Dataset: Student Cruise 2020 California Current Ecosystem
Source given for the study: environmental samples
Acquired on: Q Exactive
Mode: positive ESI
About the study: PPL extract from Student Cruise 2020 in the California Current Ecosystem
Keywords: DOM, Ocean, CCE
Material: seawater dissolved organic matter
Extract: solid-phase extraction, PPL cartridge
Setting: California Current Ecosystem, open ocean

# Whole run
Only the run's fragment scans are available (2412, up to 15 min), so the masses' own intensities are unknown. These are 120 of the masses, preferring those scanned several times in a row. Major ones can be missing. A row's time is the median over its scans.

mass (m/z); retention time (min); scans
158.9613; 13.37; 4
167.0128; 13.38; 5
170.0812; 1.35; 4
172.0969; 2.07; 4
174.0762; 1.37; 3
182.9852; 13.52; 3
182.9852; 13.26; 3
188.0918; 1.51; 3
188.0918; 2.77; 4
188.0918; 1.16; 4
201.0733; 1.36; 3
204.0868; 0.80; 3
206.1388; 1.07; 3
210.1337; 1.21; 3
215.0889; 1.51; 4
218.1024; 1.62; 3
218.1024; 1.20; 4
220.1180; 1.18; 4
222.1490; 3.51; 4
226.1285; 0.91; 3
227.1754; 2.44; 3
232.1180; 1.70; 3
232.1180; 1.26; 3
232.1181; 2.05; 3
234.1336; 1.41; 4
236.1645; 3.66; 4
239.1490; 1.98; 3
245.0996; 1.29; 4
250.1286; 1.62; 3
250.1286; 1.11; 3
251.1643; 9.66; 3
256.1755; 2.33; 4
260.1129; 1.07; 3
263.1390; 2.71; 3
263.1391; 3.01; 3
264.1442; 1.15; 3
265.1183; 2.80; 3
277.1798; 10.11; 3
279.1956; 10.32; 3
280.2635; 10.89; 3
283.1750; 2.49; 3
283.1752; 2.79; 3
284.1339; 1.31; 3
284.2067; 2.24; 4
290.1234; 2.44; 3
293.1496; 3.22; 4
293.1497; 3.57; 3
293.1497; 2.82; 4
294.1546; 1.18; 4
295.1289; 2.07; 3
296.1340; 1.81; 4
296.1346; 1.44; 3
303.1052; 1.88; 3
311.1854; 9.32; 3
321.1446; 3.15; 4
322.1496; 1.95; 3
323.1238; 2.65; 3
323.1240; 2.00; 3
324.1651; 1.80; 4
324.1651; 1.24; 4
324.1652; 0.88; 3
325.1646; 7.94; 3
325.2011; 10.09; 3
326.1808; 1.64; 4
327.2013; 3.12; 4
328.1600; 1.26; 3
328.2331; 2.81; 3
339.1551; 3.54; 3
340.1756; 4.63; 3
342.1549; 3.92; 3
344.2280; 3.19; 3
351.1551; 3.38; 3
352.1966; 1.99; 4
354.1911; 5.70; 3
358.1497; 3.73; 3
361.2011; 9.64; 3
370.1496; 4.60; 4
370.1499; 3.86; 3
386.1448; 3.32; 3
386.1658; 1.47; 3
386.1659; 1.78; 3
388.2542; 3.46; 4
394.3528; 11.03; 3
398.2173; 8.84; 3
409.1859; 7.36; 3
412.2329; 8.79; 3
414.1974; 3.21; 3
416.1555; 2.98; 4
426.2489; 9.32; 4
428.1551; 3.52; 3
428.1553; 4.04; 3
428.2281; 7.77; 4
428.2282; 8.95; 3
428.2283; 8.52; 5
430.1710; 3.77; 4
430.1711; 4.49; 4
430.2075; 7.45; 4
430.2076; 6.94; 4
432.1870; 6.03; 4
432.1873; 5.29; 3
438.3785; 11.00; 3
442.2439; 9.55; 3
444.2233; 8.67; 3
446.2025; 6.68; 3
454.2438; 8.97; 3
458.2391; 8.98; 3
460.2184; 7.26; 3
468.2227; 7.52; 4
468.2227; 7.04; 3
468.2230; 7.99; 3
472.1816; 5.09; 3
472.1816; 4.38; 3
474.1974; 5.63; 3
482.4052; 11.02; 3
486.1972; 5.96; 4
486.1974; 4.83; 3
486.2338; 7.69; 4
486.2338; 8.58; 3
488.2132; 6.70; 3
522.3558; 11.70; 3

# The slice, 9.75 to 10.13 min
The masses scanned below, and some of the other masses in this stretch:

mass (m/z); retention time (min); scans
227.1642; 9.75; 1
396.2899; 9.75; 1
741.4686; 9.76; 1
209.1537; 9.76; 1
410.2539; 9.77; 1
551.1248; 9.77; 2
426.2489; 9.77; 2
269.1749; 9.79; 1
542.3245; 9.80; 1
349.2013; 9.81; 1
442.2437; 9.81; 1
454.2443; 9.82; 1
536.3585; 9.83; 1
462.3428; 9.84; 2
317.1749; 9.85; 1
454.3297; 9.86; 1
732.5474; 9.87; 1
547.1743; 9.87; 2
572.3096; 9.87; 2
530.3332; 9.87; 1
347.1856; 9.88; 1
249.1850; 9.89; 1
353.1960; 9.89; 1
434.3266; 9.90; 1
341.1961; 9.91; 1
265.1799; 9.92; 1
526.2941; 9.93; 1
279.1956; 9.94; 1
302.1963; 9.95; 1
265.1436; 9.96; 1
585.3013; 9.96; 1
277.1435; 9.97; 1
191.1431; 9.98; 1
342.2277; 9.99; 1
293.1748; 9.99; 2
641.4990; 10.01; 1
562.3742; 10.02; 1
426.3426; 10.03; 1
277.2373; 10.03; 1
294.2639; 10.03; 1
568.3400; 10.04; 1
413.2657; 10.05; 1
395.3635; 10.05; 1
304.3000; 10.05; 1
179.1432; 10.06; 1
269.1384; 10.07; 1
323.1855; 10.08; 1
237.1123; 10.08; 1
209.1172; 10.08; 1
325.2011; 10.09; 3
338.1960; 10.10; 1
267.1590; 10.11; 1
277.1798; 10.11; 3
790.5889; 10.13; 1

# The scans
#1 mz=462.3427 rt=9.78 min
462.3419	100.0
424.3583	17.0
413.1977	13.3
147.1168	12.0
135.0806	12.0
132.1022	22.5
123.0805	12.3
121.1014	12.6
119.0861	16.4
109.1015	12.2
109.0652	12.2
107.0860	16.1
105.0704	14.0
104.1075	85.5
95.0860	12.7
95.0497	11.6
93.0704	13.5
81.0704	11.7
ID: [M+H]+ of C24H47NO7; a weak lead is LDGCC 14:0, CCCCCCCCCCCCCC(=O)OCC(O)COC(OCC[N+](C)(C)C)C(=O)[O-] or something close to it. This scan alone may not settle the call. Estimated probability 0.55.
Peak assignments:
462.3419 C24H48NO7+ precursor
147.1168 C11H15+
135.0806 C9H11O+
132.1022 C6H14NO2+
123.0805 C8H11O+
121.1014 C9H13+
119.0861 C9H11+
109.1015 C8H13+
109.0652 C7H9O+
107.0860 C8H11+
105.0704 C8H9+
104.1075 C5H14NO+
95.0860 C7H11+
95.0497 C6H7O+
93.0704 C7H9+
81.0704 C6H9+

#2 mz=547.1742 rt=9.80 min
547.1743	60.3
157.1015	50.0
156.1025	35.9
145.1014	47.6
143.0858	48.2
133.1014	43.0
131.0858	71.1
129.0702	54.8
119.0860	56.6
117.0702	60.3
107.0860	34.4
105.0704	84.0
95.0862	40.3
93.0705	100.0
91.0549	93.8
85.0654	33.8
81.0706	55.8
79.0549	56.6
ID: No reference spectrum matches. Ranked ion formulas (unconfirmed): C26H31N2O9S+ 0.26. Small ions: 157.1015 C12H13+, 156.1025 C8H14NO2+, 145.1014 C11H13+, 143.0858 C11H11+, 133.1014 C10H13+, 131.0858 C10H11+, 129.0702 C10H9+, 119.0860 C9H11+, 117.0702 C9H9+, 107.0860 C8H11+, 105.0704 C8H9+, 95.0862 C7H11+, 93.0705 C7H9+, 91.0549 C7H7+, 85.0654 C5H9O+, 81.0706 C6H9+, 79.0549 C6H7+.

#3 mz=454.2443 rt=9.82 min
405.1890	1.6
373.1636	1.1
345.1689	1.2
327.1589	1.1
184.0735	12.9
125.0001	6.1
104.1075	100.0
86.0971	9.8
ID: Ion formula probably C23H36NO8+. This scan alone may not settle the call. Estimated probability 0.87.

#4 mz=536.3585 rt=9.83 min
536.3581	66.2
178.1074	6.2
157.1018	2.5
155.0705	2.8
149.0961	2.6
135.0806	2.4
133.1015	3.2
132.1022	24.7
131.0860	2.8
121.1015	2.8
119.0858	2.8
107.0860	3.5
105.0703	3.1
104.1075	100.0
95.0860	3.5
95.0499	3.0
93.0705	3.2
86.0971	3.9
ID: [M+H]+ of C30H49NO7; probably LDGCC 20:5, CCC=CCC=CCC=CCC=CCC=CCCCC(=O)OCC(O)COC(OCC[N+](C)(C)C)C(=O)[O-] or a near isomer. Estimated probability 0.77.
Candidates for C30H49NO7 [M+H]+, with the chance of each:
0.24 LDGCC 20:5, CCC=CCC=CCC=CCC=CCC=CCCCC(=O)OCC(O)COC(OCC[N+](C)(C)C)C(=O)[O-]
0.76 not listed
Peak assignments:
536.3581 C30H50NO7+ precursor
178.1074 C7H16NO4+
132.1022 C6H14NO2+
104.1075 C5H14NO+

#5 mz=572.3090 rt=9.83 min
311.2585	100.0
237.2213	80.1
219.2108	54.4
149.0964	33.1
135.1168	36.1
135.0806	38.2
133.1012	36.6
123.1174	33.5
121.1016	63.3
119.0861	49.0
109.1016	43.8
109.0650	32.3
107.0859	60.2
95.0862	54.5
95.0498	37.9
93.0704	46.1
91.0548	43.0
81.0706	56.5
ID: Ion formula probably C25H50NO11S+. Estimated probability 0.67.
Peak assignments:
311.2585 C19H35O3+
237.2213 C16H29O+
219.2108 C16H27+
149.0964 C10H13O+
135.1168 C10H15+
135.0806 C9H11O+
133.1012 C10H13+
123.1174 C9H15+
121.1016 C9H13+
119.0861 C9H11+
109.1016 C8H13+
109.0650 C7H9O+
107.0859 C8H11+
95.0862 C7H11+
95.0498 C6H7O+
93.0704 C7H9+
91.0548 C7H7+
81.0706 C6H9+

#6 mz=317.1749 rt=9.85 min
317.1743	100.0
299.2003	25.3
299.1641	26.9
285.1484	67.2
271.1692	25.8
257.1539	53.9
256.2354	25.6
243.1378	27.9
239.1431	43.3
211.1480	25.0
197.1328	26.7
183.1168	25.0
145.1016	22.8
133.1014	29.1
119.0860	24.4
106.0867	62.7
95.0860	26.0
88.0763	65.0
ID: Ion C19H25O4+, likely [M+H]+ of C19H24O4; structure open. Estimated probability 0.79.
Candidates for C19H24O4 [M+H]+, with the chance of each:
0.14 gibberellin A9, C=C1CC23CC1CCC2C12CCCC(C)(C(=O)O1)C2C3C(=O)O
0.86 not listed
Peak assignments:
317.1743 C19H25O4+ precursor
285.1484 C18H21O3+ (CH4O lost)
271.1692 C18H23O2+ (CH2O2 lost)
257.1539 C17H21O2+ (C2H4O2 lost)
243.1378 C16H19O2+ (C3H6O2 lost)
239.1431 C17H19O+ (C2H6O3 lost)
211.1480 C16H19+ (C3H6O4 lost)
197.1328 C15H17+ (C4H8O4 lost)
183.1168 C14H15+ (C5H10O4 lost)
145.1016 C11H13+ (C8H12O4 lost)
133.1014 C10H13+ (C9H12O4 lost)
119.0860 C9H11+ (C10H14O4 lost)
95.0860 C7H11+

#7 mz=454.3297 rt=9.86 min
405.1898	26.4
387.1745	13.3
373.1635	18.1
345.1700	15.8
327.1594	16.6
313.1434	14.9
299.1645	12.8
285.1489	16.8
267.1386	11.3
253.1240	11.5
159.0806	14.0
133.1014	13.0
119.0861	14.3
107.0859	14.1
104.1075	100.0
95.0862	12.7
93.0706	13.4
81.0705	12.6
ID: Tentatively the lipid LPC O-14:0 (C22H48NO6P, [M+H]+). This scan alone may not settle the call. Estimated probability 0.69.
Peak assignments:
159.0806 C11H11O+
133.1014 C10H13+
119.0861 C9H11+
107.0859 C8H11+
104.1075 C5H14NO+
95.0862 C7H11+
93.0706 C7H9+
81.0705 C6H9+

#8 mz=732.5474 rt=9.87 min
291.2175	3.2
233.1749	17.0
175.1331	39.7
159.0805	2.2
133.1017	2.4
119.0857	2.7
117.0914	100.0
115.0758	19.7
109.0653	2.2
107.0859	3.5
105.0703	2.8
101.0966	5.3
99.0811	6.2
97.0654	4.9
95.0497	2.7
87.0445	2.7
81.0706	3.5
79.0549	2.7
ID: [M+NH4]+ of C36H74O13; best candidate, uncertain: PPG (12), CC(O)COC(C)COC(C)COC(C)COC(C)COC(C)COC(C)COC(C)COC(C)COC(C)COC(C)COC(C)CO. Estimated probability 0.67. Likely class: Organooxygen compounds.
Candidates for C36H74O13 [M+NH4]+, with the chance of each:
0.67 PPG (12), CC(O)COC(C)COC(C)COC(C)COC(C)COC(C)COC(C)COC(C)COC(C)COC(C)COC(C)COC(C)CO
0.05 OCCCOCCCOCCCOCCCOCCCOCCCOCCCOCCCOCCCOCCCOCCCOCCCO
0.28 not listed
Peak assignments:
233.1749 C12H25O4+
175.1331 C9H19O3+
117.0914 C6H13O2+
115.0758 C6H11O2+
101.0966 C6H13O+
99.0811 C6H11O+
97.0654 C6H9O+

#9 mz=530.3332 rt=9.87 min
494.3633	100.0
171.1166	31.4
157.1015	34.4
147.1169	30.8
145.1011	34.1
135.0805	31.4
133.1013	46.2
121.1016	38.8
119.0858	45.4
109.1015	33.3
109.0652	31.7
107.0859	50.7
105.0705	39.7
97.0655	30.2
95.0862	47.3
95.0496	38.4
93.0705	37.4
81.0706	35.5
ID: Ion C27H48NO9+, likely [M+NH4]+ of C27H44O9; structure open. This scan alone may not settle the call. Estimated probability 0.90.
Peak assignments:
171.1166 C13H15+
157.1015 C12H13+
147.1169 C11H15+
145.1011 C11H13+
135.0805 C9H11O+
133.1013 C10H13+
121.1016 C9H13+
119.0858 C9H11+
109.1015 C8H13+
109.0652 C7H9O+
107.0859 C8H11+
105.0705 C8H9+
97.0655 C6H9O+
95.0862 C7H11+
95.0496 C6H7O+
93.0705 C7H9+
81.0706 C6H9+

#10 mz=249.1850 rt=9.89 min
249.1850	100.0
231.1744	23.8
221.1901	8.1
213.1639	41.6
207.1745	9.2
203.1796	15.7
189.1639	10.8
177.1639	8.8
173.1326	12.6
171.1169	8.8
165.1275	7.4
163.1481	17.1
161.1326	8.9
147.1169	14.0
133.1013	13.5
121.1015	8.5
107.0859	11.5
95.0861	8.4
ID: Composition C16H25O2+; not identified further. Estimated probability 1.00.
Peak assignments:
249.1850 C16H25O2+ precursor
231.1744 C16H23O+ (H2O lost)
221.1901 C15H25O+ (CO lost)
213.1639 C16H21+ (2 H2O lost)
207.1745 C14H23O+ (C2H2O lost)
203.1796 C15H23+ (CH2O2 lost)
189.1639 C14H21+ (C2H4O2 lost)
177.1639 C13H21+ (C3H4O2 lost)
173.1326 C13H17+ (C3H8O2 lost)
171.1169 C13H15+
165.1275 C11H17O+ (C5H8O lost)
163.1481 C12H19+ (C4H6O2 lost)
161.1326 C12H17+ (C4H8O2 lost)
147.1169 C11H15+ (C5H10O2 lost)
133.1013 C10H13+ (C6H12O2 lost)
121.1015 C9H13+ (C7H12O2 lost)
107.0859 C8H11+ (C8H14O2 lost)
95.0861 C7H11+ (C9H14O2 lost)

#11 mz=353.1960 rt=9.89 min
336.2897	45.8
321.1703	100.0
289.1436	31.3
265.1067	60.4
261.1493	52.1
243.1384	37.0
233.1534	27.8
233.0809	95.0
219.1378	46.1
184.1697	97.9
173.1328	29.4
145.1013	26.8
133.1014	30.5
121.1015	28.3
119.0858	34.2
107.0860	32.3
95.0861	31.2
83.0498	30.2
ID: Ion C19H29O6+, likely [M+H]+ of C19H28O6; structure open. Estimated probability 0.85.
Peak assignments:
321.1703 C18H25O5+ (CH4O lost)
289.1436 C17H21O4+
261.1493 C16H21O3+ (C3H8O3 lost)
243.1384 C16H19O2+
233.1534 C15H21O2+ (C4H8O4 lost)
219.1378 C14H19O2+ (C5H10O4 lost)
173.1328 C13H17+ (C6H12O6 lost)
145.1013 C11H13+
133.1014 C10H13+
121.1015 C9H13+
119.0858 C9H11+
107.0860 C8H11+
95.0861 C7H11+
83.0498 C5H7O+

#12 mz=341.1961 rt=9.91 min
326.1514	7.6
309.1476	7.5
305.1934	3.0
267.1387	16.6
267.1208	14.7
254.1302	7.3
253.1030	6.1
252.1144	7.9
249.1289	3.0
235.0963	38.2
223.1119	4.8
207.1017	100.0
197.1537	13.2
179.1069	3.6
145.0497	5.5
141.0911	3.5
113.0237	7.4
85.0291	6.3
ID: Ion C18H29O6+, likely [M+H]+ of C18H28O6; structure open. This scan alone may not settle the call. Estimated probability 0.80.
Peak assignments:
223.1119 C16H15O+
207.1017 C12H15O3+ (C6H14O3 lost)
197.1537 C12H21O2+ (C6H8O4 lost)
145.0497 C6H9O4+ (C12H20O2 lost)
113.0237 C5H5O3+
85.0291 C4H5O2+

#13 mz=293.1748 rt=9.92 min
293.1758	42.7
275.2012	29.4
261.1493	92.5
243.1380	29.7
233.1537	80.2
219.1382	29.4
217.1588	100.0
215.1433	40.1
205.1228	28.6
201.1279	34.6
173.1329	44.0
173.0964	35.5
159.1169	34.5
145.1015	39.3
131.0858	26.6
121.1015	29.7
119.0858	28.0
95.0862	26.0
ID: Composition C17H25O4+; not identified further. Estimated probability 1.00.
Peak assignments:
293.1758 C17H25O4+ precursor
261.1493 C16H21O3+ (CH4O lost)
243.1380 C16H19O2+
233.1537 C15H21O2+ (C2H4O2 lost)
219.1382 C14H19O2+ (C3H6O2 lost)
217.1588 C15H21O+ (C2H4O3 lost)
215.1433 C15H19O+ (C2H6O3 lost)
205.1228 C13H17O2+ (C4H8O2 lost)
201.1279 C14H17O+ (C3H8O3 lost)
173.1329 C13H17+ (C4H8O4 lost)
173.0964 C12H13O+ (C5H12O3 lost)
159.1169 C12H15+ (C5H10O4 lost)
145.1015 C11H13+ (C6H12O4 lost)
131.0858 C10H11+ (C7H14O4 lost)
121.1015 C9H13+ (C8H12O4 lost)
119.0858 C9H11+ (C8H14O4 lost)
95.0862 C7H11+ (C10H14O4 lost)

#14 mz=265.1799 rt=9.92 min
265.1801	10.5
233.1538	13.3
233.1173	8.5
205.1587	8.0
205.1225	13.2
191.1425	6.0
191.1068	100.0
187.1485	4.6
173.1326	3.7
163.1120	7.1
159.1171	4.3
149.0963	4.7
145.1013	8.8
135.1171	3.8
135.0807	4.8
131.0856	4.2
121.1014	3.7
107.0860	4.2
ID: Composition C16H25O3+; not identified further. Estimated probability 1.00.
Peak assignments:
265.1801 C16H25O3+ precursor
233.1538 C15H21O2+ (CH4O lost)
205.1587 C14H21O+ (C2H4O2 lost)
205.1225 C13H17O2+ (C3H8O lost)
191.1068 C12H15O2+ (C4H10O lost)
187.1485 C14H19+ (C2H6O3 lost)
163.1120 C11H15O+ (C5H10O2 lost)
159.1171 C12H15+ (C4H10O3 lost)
149.0963 C10H13O+ (C6H12O2 lost)
145.1013 C11H13+ (C5H12O3 lost)
135.0807 C9H11O+ (C7H14O2 lost)
131.0856 C10H11+ (C6H14O3 lost)
107.0860 C8H11+ (C8H14O3 lost)

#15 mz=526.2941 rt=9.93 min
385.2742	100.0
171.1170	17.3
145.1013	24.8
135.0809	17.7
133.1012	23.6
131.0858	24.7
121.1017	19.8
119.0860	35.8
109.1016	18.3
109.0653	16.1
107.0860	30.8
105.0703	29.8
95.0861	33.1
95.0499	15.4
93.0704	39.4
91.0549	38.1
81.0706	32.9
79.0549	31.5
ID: [M+H]+ of LPE 22:6, C27H44NO7P (rule-based lipid annotation). The chain is known only by its carbons and double bonds.
Peak assignments:
385.2742 C25H37O3+ (C2H8NO4P lost)
171.1170 C13H15+
145.1013 C11H13+
135.0809 C9H11O+
133.1012 C10H13+
131.0858 C10H11+
121.1017 C9H13+
119.0860 C9H11+
109.1016 C8H13+
109.0653 C7H9O+
107.0860 C8H11+
105.0703 C8H9+
95.0861 C7H11+
95.0499 C6H7O+
93.0704 C7H9+
91.0549 C7H7+
81.0706 C6H9+
79.0549 C6H7+

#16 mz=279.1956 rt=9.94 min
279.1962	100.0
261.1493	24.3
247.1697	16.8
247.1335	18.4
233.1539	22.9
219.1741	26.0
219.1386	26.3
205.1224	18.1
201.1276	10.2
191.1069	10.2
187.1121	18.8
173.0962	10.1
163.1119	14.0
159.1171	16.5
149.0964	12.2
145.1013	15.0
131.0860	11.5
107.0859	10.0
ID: Composition C17H27O3+; not identified further. Estimated probability 1.00.
Peak assignments:
279.1962 C17H27O3+ precursor
247.1697 C16H23O2+ (CH4O lost)
233.1539 C15H21O2+ (C2H6O lost)
219.1741 C15H23O+ (C2H4O2 lost)
219.1386 C14H19O2+ (C3H8O lost)
205.1224 C13H17O2+ (C4H10O lost)
201.1276 C14H17O+
191.1069 C12H15O2+ (C5H12O lost)
163.1119 C11H15O+ (C6H12O2 lost)
159.1171 C12H15+ (C5H12O3 lost)
149.0964 C10H13O+ (C7H14O2 lost)
145.1013 C11H13+ (C6H14O3 lost)
131.0860 C10H11+ (C7H16O3 lost)
107.0859 C8H11+ (C9H16O3 lost)

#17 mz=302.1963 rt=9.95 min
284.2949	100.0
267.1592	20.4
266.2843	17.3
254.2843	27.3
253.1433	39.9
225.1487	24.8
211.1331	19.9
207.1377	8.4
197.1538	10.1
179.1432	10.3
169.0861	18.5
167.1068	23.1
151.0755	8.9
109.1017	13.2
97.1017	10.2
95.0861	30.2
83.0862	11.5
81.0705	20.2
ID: Ion C15H28NO5+, likely [M+NH4]+ of C15H24O5; structure open. Estimated probability 0.96.
Peak assignments:
267.1592 C15H23O4+ (H2O + NH3 lost)
253.1433 C14H21O4+
225.1487 C13H21O3+ (C2H7NO2 lost)
211.1331 C12H19O3+ (C3H9NO2 lost)
207.1377 C13H19O2+
197.1538 C12H21O2+ (C3H7NO3 lost)
179.1432 C12H19O+ (C3H9NO4 lost)
169.0861 C9H13O3+ (C6H15NO2 lost)
167.1068 C10H15O2+ (C5H13NO3 lost)
151.0755 C9H11O2+
109.1017 C8H13+ (C7H15NO5 lost)
97.1017 C7H13+
95.0861 C7H11+
83.0862 C6H11+
81.0705 C6H9+

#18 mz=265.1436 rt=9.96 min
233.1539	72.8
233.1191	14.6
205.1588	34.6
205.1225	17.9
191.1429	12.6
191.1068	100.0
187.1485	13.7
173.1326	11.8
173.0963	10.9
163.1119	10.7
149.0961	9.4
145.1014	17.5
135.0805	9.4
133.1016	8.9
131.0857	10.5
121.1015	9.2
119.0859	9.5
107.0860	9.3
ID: Ion C15H21O4+, likely [M+H]+ of C15H20O4; structure open. Estimated probability 0.88.
Peak assignments:
205.1225 C13H17O2+ (C2H4O2 lost)
191.1429 C13H19O+ (C2H2O3 lost)
191.1068 C12H15O2+ (C3H6O2 lost)
187.1485 C14H19+ (CH2O4 lost)
173.1326 C13H17+ (C2H4O4 lost)
173.0963 C12H13O+ (C3H8O3 lost)
163.1119 C11H15O+ (C4H6O3 lost)
149.0961 C10H13O+ (C5H8O3 lost)
145.1014 C11H13+ (C4H8O4 lost)
135.0805 C9H11O+ (C6H10O3 lost)
133.1016 C10H13+ (C5H8O4 lost)
131.0857 C10H11+ (C5H10O4 lost)
121.1015 C9H13+ (C6H8O4 lost)
119.0859 C9H11+ (C6H10O4 lost)
107.0860 C8H11+ (C7H10O4 lost)

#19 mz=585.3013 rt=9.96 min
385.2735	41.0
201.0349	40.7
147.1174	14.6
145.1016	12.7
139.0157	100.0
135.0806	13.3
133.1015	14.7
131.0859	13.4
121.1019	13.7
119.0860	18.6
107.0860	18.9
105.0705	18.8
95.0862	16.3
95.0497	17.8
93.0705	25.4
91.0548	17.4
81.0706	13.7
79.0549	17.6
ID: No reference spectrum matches. No formula scored well. Small ions: 147.1174 C11H15+, 145.1016 C11H13+, 135.0806 C9H11O+, 133.1015 C10H13+, 131.0859 C10H11+, 121.1019 C9H13+, 119.0860 C9H11+, 107.0860 C8H11+, 105.0705 C8H9+, 95.0862 C7H11+, 95.0497 C6H7O+, 93.0705 C7H9+, 91.0548 C7H7+, 79.0549 C6H7+.

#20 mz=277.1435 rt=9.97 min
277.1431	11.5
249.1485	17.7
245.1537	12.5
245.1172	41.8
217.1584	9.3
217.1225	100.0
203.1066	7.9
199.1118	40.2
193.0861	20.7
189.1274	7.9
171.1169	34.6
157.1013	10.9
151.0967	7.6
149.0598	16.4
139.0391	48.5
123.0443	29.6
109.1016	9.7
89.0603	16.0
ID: Composition C16H21O4+; not identified further. Estimated probability 1.00.
Peak assignments:
277.1431 C16H21O4+ precursor
249.1485 C15H21O3+ (CO lost)
245.1172 C15H17O3+ (CH4O lost)
217.1225 C14H17O2+ (C2H4O2 lost)
203.1066 C13H15O2+ (C3H6O2 lost)
199.1118 C14H15O+ (C2H6O3 lost)
193.0861 C11H13O3+ (C5H8O lost)
189.1274 C13H17O+ (C3H4O3 lost)
171.1169 C13H15+ (C3H6O4 lost)
157.1013 C12H13+ (C4H8O4 lost)
151.0967 C6H15O4+ (C10H6 lost)
149.0598 C9H9O2+ (C7H12O2 lost)
139.0391 C7H7O3+ (C9H14O lost)
123.0443 C7H7O2+ (C9H14O2 lost)
109.1016 C8H13+ (C8H8O4 lost)

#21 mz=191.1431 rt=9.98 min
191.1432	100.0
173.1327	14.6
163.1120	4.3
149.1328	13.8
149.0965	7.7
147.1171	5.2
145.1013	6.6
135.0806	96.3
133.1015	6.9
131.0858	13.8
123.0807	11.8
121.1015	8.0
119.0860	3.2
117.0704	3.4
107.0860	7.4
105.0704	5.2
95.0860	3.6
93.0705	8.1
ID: Composition C13H19O+; not identified further. Estimated probability 1.00.
Peak assignments:
191.1432 C13H19O+ precursor
173.1327 C13H17+ (H2O lost)
163.1120 C11H15O+ (C2H4 lost)
149.1328 C11H17+ (C2H2O lost)
149.0965 C10H13O+ (C3H6 lost)
147.1171 C11H15+ (C2H4O lost)
145.1013 C11H13+ (C2H6O lost)
135.0806 C9H11O+ (C4H8 lost)
133.1015 C10H13+ (C3H6O lost)
131.0858 C10H11+ (C3H8O lost)
123.0807 C8H11O+ (C5H8 lost)
121.1015 C9H13+ (C4H6O lost)
107.0860 C8H11+ (C5H8O lost)
105.0704 C8H9+ (C5H10O lost)
93.0705 C7H9+ (C6H10O lost)

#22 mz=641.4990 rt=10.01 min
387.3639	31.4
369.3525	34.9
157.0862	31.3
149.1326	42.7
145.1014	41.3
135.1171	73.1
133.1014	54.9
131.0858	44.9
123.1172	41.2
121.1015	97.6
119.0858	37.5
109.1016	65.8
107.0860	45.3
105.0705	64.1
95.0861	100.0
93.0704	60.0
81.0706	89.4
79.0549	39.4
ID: Ion C37H69O8+, likely [M+H]+ of C37H68O8; structure open. Estimated probability 0.89.
Peak assignments:
387.3639 C27H47O+
157.0862 C8H13O3+
149.1326 C11H17+
145.1014 C11H13+
135.1171 C10H15+
133.1014 C10H13+
131.0858 C10H11+
123.1172 C9H15+
121.1015 C9H13+
119.0858 C9H11+
109.1016 C8H13+
107.0860 C8H11+
105.0705 C8H9+
95.0861 C7H11+
93.0704 C7H9+
81.0706 C6H9+
79.0549 C6H7+

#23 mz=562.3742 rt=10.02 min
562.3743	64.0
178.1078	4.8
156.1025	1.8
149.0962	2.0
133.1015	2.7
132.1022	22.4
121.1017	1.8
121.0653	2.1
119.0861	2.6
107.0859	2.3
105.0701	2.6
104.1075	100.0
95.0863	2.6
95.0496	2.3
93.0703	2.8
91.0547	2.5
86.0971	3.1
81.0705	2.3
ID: [M+H]+ of C32H51NO7; a weak lead is LDGCC 22:6, CCC=CCC=CCC=CCC=CCC=CCC=CCCC(=O)OCC(O)COC(OCC[N+](C)(C)C)C(=O)[O-] or something close to it. Estimated probability 0.65.
Peak assignments:
562.3743 C32H52NO7+ precursor
178.1078 C7H16NO4+
132.1022 C6H14NO2+
104.1075 C5H14NO+

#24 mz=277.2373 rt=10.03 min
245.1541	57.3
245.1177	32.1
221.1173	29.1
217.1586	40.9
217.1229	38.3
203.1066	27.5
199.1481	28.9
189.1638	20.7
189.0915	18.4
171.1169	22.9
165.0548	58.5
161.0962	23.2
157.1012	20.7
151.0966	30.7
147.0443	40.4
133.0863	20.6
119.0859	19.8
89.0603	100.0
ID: [M+H]+ of C15H32O4; a weak lead is 2-[2-(2-nonoxyethoxy)ethoxy]ethanol, CCCCCCCCCOCCOCCOCCO or something close to it. Some main peaks are unassigned, so the spectrum may be mixed.

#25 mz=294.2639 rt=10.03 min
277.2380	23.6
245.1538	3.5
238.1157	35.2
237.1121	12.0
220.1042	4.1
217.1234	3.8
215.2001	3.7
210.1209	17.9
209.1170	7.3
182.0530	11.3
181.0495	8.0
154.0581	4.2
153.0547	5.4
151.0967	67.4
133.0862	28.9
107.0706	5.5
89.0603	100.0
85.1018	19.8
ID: Comes out with scan 24, and the two masses fit one molecule, C15H32O4, as [M+H]+ there and [M+NH4]+ here. [M+NH4]+ of C15H32O4; best candidate, uncertain: 2-[2-(2-nonoxyethoxy)ethoxy]ethanol, CCCCCCCCCOCCOCCOCCO. Estimated probability 0.57. Likely class: Organooxygen compounds.
Candidates for C15H32O4 [M+NH4]+, with the chance of each:
0.57 2-[2-(2-nonoxyethoxy)ethoxy]ethanol, CCCCCCCCCOCCOCCOCCO
0.03 2-[2-[2-(7-methyloctoxy)ethoxy]ethoxy]ethanol, CC(C)CCCCCCOCCOCCOCCO
0.40 not listed
Peak assignments:
277.2380 C15H33O4+ (NH3 lost)
151.0967 C6H15O4+ (C9H21N lost)
107.0706 C4H11O3+ (C11H25NO lost)
85.1018 C6H13+

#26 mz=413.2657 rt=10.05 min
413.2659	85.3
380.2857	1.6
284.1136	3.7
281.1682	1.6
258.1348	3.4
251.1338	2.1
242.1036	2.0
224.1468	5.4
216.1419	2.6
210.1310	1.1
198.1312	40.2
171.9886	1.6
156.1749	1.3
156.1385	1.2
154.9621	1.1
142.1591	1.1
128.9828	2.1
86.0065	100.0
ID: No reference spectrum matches. Ranked ion formulas (unconfirmed): C22H41N2OS2+ 0.13.

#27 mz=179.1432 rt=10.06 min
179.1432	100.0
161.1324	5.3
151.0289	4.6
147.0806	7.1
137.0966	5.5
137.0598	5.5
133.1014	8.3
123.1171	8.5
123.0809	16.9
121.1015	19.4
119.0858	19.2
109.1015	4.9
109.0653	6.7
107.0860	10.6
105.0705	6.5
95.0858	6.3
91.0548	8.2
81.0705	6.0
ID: Ion C12H19O+, likely [M+H]+ of C12H18O; structure open. Estimated probability 0.76.
Peak assignments:
179.1432 C12H19O+ precursor
161.1324 C12H17+ (H2O lost)
137.0966 C9H13O+ (C3H6 lost)
133.1014 C10H13+ (C2H6O lost)
123.1171 C9H15+ (C3H4O lost)
123.0809 C8H11O+ (C4H8 lost)
121.1015 C9H13+ (C3H6O lost)
119.0858 C9H11+ (C3H8O lost)
109.1015 C8H13+ (C4H6O lost)
109.0653 C7H9O+ (C5H10 lost)
107.0860 C8H11+ (C4H8O lost)
105.0705 C8H9+ (C4H10O lost)
95.0858 C7H11+ (C5H8O lost)
91.0548 C7H7+ (C5H12O lost)
81.0705 C6H9+ (C6H10O lost)

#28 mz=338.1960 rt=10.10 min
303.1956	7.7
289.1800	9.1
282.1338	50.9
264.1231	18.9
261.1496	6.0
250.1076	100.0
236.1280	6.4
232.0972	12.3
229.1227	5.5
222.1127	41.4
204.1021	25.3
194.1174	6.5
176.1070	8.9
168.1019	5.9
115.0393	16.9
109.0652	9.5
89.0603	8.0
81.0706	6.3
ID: Ion C18H28NO5+, likely [M+H]+ of C18H27NO5; structure open. Estimated probability 0.84.
Peak assignments:
282.1338 C14H20NO5+ (C4H8 lost)
264.1231 C14H18NO4+ (C4H10O lost)
261.1496 C16H21O3+ (C2H7NO2 lost)
250.1076 C13H16NO4+ (C5H12O lost)
236.1280 C13H18NO3+ (C5H10O2 lost)
229.1227 C15H17O2+
222.1127 C12H16NO3+ (C6H12O2 lost)
204.1021 C12H14NO2+ (C6H14O3 lost)
194.1174 C11H16NO2+ (C7H12O3 lost)
176.1070 C11H14NO+ (C7H14O4 lost)
168.1019 C9H14NO2+ (C9H14O3 lost)
115.0393 C5H7O3+
109.0652 C7H9O+
81.0706 C6H9+

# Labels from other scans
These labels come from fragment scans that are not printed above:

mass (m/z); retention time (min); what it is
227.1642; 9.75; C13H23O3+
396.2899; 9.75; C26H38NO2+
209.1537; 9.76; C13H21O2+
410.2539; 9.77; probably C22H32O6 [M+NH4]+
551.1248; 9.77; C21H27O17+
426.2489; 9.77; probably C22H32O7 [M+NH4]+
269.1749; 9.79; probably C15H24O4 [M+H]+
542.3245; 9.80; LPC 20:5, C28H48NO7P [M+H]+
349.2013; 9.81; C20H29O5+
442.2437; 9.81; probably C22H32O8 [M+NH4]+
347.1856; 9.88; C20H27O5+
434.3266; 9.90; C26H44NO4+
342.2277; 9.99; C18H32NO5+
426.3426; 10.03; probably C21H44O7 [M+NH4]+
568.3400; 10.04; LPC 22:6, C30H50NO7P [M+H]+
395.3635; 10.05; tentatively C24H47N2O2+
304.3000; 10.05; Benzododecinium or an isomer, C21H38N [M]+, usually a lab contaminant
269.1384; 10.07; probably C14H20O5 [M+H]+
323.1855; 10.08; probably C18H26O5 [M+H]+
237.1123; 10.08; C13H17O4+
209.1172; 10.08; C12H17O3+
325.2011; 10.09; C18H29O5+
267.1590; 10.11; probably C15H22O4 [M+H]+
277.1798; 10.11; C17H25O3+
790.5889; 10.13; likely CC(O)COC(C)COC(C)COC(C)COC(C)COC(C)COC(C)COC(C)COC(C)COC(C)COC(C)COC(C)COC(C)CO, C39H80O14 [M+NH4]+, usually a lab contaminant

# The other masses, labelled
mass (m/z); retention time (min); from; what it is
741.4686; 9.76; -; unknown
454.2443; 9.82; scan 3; tentatively C23H36NO8+
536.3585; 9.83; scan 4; likely LDGCC 20:5 or an isomer, C30H49NO7 [M+H]+
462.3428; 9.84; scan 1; tentatively LDGCC 14:0 or an isomer, C24H47NO7 [M+H]+
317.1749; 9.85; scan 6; probably C19H24O4 [M+H]+
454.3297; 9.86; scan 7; tentatively LPC O-14:0, C22H48NO6P [M+H]+
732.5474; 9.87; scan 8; tentatively PPG (12), C36H74O13 [M+NH4]+, usually a lab contaminant
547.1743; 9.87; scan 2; unknown
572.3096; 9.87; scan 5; tentatively C25H50NO11S+
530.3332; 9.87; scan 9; probably C27H44O9 [M+NH4]+
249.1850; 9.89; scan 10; C16H25O2+
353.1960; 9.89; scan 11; probably C19H28O6 [M+H]+
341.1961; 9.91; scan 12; probably C18H28O6 [M+H]+
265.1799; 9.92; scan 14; C16H25O3+
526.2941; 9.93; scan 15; LPE 22:6, C27H44NO7P [M+H]+
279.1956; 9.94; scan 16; C17H27O3+
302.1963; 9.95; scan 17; probably C15H24O5 [M+NH4]+
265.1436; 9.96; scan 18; probably C15H20O4 [M+H]+
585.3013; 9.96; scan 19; unknown
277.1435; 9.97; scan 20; C16H21O4+
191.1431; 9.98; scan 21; C13H19O+
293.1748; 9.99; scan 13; C17H25O4+
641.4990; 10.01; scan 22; probably C37H68O8 [M+H]+
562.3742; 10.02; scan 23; tentatively LDGCC 22:6 or an isomer, C32H51NO7 [M+H]+
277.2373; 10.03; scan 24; tentatively 2-[2-(2-nonoxyethoxy)ethoxy]ethanol or an isomer, C15H32O4 [M+H]+ (the spectrum may be mixed), usually a lab contaminant
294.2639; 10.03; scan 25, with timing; probably [M+NH4]+ of the molecule that gives 277.2373 (tentatively 2-[2-(2-nonoxyethoxy)ethoxy]ethanol or an isomer), usually a lab contaminant
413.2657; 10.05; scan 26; unknown
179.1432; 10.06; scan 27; probably C12H18O [M+H]+
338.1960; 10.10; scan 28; probably C18H27NO5 [M+H]+

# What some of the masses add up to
- At 10.03 min, 2 masses probably come from one molecule, tentatively 2-[2-(2-nonoxyethoxy)ethoxy]ethanol or an isomer (C15H32O4), usually a lab contaminant: 277.2373 [M+H]+ and 294.2639 [M+NH4]+.